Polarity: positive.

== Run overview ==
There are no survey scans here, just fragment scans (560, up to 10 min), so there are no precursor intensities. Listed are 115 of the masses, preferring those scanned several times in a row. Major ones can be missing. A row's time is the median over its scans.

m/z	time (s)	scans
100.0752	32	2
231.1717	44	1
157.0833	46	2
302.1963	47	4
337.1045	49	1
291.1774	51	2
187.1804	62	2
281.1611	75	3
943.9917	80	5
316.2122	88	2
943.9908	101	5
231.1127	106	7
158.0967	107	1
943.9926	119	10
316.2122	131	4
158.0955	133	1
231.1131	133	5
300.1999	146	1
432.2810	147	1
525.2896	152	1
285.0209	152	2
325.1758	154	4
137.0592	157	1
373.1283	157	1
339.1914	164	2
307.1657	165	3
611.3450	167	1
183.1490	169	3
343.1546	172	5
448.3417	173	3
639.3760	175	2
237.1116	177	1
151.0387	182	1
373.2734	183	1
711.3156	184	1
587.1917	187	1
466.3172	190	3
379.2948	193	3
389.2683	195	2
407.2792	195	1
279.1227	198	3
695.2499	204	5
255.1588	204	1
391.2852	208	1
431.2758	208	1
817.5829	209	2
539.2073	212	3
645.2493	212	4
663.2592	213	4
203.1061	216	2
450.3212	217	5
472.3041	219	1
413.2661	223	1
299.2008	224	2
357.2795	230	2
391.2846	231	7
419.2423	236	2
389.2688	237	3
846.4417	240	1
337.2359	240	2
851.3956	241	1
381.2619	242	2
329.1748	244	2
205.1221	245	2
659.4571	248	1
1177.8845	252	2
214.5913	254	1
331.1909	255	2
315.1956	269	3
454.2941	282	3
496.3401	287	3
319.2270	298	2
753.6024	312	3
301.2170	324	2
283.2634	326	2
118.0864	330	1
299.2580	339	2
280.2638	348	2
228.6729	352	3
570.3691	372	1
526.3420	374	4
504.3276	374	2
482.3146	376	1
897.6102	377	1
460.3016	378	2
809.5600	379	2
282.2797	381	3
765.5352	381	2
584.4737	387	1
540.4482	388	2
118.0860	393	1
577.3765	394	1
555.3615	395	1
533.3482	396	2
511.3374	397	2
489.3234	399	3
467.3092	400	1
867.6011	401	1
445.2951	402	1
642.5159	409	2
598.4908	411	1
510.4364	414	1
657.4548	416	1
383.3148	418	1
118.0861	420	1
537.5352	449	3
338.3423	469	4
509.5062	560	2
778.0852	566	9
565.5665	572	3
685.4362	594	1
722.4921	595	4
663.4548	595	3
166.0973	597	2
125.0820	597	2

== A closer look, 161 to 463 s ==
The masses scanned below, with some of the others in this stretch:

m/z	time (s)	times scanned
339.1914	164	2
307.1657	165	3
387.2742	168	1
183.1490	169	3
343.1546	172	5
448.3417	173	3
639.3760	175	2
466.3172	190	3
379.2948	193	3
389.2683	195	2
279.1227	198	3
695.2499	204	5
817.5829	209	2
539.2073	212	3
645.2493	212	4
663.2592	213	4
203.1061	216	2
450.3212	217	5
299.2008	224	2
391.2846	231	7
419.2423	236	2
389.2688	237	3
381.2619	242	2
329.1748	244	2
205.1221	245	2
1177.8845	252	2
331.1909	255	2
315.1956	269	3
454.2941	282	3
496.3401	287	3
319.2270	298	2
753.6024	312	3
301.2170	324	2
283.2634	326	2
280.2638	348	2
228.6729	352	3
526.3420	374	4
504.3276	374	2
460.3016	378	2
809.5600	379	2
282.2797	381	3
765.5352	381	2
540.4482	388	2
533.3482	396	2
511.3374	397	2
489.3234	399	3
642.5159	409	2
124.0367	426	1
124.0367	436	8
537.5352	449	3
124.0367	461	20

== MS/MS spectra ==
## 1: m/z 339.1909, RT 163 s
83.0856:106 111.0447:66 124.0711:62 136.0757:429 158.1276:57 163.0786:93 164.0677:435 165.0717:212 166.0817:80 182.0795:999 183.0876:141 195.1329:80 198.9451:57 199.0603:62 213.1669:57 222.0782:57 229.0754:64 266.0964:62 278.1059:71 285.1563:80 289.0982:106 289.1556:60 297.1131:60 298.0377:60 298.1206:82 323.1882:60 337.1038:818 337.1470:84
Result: Tentative composition C17H27N2O5+. This scan alone may not settle the call.

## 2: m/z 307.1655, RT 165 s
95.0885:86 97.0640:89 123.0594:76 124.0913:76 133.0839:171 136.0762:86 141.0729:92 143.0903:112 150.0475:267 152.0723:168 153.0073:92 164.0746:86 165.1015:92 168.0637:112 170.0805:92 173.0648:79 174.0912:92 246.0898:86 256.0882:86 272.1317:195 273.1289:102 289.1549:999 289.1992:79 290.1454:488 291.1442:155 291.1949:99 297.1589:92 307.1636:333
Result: Ion C16H23N2O4+, likely [M+H]+ of C16H22N2O4; structure open.

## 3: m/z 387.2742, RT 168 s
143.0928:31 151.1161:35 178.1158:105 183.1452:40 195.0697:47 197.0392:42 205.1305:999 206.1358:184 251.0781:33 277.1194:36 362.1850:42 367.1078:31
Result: Tentative composition C20H36N4NaO2+. This scan alone may not settle the call. (p = 0.76).
Peak assignments: 205.1305 C10H18N2NaO+ (C10H18N2O lost)

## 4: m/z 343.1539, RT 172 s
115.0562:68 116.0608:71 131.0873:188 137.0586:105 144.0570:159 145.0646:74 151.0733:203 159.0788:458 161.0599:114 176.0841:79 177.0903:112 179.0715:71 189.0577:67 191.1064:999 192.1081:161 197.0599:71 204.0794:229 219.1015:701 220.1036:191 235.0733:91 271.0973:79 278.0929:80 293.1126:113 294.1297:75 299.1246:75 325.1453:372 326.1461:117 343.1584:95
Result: The ion is C20H23O5+. (p = 1.00).
Structure candidates, most likely first: 2,5-bis(4-hydroxy-3-methoxyphenyl)-3,4-dimethyloxolan-3-ol, COc1cc(C2OC(c3ccc(O)c(OC)c3)C(C)(O)C2C)ccc1O as [M+H-H2O]+: 0.21 | C=C1C(c2ccc(O)c(OC)c2)OC(c2ccc(O)c(OC)c2)C1C as [M+H]+: 0.08 | something else: 0.71
Peak assignments: 325.1453 C20H21O4+ (H2O lost) | 271.0973 C16H15O4+ (C4H8O lost) | 219.1015 C13H15O3+ (C7H8O2 lost) | 204.0794 C12H12O3+• | 197.0599 C13H9O2+ (C7H14O3 lost) | 191.1064 C12H15O2+ (C8H8O3 lost) | 179.0715 C10H11O3+ (C10H12O2 lost) | 177.0903 C11H13O2+ (C9H10O3 lost) | 161.0599 C10H9O2+ (C10H14O3 lost) | 145.0646 C10H9O+ (C10H14O4 lost) | 144.0570 C10H8O+•

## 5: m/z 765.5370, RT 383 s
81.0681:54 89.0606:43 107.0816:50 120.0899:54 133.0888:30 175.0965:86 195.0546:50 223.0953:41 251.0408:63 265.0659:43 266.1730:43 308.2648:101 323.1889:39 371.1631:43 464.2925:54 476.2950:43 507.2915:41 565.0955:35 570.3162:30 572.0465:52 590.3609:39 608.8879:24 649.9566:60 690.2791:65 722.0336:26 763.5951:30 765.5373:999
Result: Tentative composition C38H78NaO13+. This ion alone may not settle the call.

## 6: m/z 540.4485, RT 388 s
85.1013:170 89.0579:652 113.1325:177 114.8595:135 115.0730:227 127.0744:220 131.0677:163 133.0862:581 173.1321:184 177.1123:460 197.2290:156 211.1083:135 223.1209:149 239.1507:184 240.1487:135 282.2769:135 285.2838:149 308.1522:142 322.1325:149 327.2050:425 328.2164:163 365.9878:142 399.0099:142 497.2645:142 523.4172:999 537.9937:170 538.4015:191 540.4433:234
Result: Tentative composition C28H62NO8+. Much of the strong signal is not assigned to this ion.

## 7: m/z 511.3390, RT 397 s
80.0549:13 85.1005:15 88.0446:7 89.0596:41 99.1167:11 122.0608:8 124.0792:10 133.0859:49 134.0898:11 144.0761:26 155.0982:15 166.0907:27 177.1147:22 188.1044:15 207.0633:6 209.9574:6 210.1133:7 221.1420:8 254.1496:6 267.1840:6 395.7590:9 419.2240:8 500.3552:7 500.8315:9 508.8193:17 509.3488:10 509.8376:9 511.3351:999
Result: Small ions: 144.0761 C5H10N3O2+, 122.0608 C7H8NO+, 99.1167 C7H15+, 89.0596 C4H9O2+, 85.1005 C6H13+. Commonly read as 89.0596 (polyethylene glycol unit), though other structures fit.

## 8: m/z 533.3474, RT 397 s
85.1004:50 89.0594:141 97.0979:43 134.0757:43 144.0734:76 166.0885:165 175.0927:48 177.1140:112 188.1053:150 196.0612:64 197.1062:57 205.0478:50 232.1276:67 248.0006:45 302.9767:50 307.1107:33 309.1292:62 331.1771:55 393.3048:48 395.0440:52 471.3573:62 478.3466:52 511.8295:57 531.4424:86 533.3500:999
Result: Small ions: 89.0594 C4H9O2+, 85.1004 C6H13+. Commonly read as 89.0594 (polyethylene glycol unit), though other structures fit.

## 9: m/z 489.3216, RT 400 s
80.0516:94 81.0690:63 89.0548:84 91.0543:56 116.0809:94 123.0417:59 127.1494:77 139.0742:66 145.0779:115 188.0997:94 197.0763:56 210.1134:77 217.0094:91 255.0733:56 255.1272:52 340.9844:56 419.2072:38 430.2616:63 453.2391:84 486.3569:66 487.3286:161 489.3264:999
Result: Small ions: 116.0809 C4H10N3O+, 91.0543 C7H7+. Commonly read as 91.0543 (benzyl or tropylium), though other structures fit.

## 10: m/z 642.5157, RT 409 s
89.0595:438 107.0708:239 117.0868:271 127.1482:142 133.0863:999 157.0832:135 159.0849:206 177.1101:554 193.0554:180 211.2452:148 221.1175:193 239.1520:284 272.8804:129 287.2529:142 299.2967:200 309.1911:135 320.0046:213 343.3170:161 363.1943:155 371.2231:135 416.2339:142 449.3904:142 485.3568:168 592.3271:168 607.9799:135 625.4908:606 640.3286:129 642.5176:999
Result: The ion is C33H72NO10+.

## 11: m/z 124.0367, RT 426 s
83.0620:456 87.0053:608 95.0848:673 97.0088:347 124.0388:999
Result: Tentative composition C4H7NNaO2+. This scan alone may not settle the call.

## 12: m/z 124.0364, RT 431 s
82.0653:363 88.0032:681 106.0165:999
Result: Tentative composition C4H7NNaO2+. This scan alone may not settle the call.

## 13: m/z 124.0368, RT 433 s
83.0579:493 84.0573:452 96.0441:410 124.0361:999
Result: Tentative composition C4H7NNaO2+. This scan alone may not settle the call.

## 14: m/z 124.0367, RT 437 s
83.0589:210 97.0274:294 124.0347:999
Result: Tentative composition C4H7NNaO2+. This scan alone may not settle the call.

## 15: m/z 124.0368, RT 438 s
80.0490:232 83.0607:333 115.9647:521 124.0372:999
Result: Tentative composition C4H7NNaO2+. This scan alone may not settle the call.

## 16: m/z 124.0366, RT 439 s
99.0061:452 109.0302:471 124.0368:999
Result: Tentative composition C4H7NNaO2+. This scan alone may not settle the call.

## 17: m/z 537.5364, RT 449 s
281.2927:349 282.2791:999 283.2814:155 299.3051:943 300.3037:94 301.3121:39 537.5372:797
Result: [M+H]+ of C34H68N2O2; a weak lead is N-[2-(hexadecanoylamino)ethyl]hexadecanamide, CCCCCCCCCCCCCCCC(=O)NCCNC(=O)CCCCCCCCCCCCCCC or something close to it. (p = 0.66). Class: Fatty Acyls.
Peak assignments: 537.5372 C34H69N2O2+ (precursor) | 299.3051 C18H39N2O+ | 282.2791 C18H36NO+

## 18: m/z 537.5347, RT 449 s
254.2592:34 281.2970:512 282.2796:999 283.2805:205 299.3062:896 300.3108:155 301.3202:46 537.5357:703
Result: [M+H]+ of C34H68N2O2; a weak lead is N-[2-(hexadecanoylamino)ethyl]hexadecanamide, CCCCCCCCCCCCCCCC(=O)NCCNC(=O)CCCCCCCCCCCCCCC or something close to it. (p = 0.65). Class: Fatty Acyls.
Peak assignments: 537.5357 C34H69N2O2+ (precursor) | 301.3202 C18H41N2O+ | 299.3062 C18H39N2O+ | 282.2796 C18H36NO+ | 281.2970 C18H37N2+

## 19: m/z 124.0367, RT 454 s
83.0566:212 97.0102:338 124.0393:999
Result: Tentative composition C4H7NNaO2+. This scan alone may not settle the call.

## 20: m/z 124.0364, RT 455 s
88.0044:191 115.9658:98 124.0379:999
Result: Tentative composition C4H7NNaO2+. This scan alone may not settle the call.

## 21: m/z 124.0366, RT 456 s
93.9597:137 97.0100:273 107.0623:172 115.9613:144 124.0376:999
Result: Tentative composition C4H7NNaO2+. This scan alone may not settle the call.

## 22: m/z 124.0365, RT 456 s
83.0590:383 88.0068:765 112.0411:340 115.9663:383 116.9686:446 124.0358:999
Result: Tentative composition C4H7NNaO2+. This scan alone may not settle the call.

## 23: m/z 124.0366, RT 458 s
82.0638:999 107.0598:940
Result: Tentative composition C4H7NNaO2+. This scan alone may not settle the call.

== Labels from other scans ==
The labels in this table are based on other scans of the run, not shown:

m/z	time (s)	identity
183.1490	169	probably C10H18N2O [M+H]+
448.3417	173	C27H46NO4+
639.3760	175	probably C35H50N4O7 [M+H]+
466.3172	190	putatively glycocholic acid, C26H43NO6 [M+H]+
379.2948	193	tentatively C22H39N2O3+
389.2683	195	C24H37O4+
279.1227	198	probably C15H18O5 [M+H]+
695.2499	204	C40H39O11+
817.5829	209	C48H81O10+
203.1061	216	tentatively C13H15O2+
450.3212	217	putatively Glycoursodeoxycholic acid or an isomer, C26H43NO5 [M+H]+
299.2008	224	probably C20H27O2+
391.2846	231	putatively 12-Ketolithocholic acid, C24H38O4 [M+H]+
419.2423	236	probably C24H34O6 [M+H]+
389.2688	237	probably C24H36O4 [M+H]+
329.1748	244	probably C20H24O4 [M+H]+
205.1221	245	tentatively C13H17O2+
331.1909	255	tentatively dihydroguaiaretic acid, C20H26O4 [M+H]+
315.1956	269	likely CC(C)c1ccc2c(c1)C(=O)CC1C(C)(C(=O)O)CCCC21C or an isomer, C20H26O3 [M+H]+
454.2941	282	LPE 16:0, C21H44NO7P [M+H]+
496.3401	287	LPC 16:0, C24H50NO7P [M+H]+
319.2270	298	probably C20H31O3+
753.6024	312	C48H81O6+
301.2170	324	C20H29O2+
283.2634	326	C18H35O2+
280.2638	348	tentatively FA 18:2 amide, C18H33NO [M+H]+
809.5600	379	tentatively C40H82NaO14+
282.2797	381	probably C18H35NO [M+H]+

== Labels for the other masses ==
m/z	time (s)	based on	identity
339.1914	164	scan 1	tentatively C17H27N2O5+
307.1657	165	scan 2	probably C16H22N2O4 [M+H]+
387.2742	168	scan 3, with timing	probably [2M+Na]+ of the molecule that gives 183.1490 (C10H18N2O)
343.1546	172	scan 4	C20H23O5+
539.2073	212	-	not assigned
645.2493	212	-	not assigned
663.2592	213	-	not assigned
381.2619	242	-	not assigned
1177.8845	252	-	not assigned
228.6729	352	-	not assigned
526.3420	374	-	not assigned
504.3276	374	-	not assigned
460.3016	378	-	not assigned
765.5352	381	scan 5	tentatively C38H78NaO13+
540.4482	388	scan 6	tentatively C28H62NO8+ (the spectrum may be mixed)
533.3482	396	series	likely an ethoxylated polymer, one of a series with steps of C2H4O
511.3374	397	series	likely an ethoxylated polymer, one of a series with steps of C2H4O
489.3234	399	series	likely an ethoxylated polymer, one of a series with steps of C2H4O
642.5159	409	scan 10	probably C33H72NO10+
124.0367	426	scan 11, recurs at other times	tentatively C4H7NNaO2+ (perhaps background, or a peak's tail)
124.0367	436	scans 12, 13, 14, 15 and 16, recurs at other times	tentatively C4H7NNaO2+ (perhaps background, or a peak's tail)
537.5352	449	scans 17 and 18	tentatively N-[2-(hexadecanoylamino)ethyl]hexadecanamide or an isomer, C34H68N2O2 [M+H]+, usually a lab contaminant
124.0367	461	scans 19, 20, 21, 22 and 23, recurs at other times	tentatively C4H7NNaO2+ (perhaps background, or a peak's tail)

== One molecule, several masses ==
- At 169 s, 2 masses probably come from one molecule, C10H18N2O: 183.1490 [M+H]+ and 387.2742 [2M+Na]+.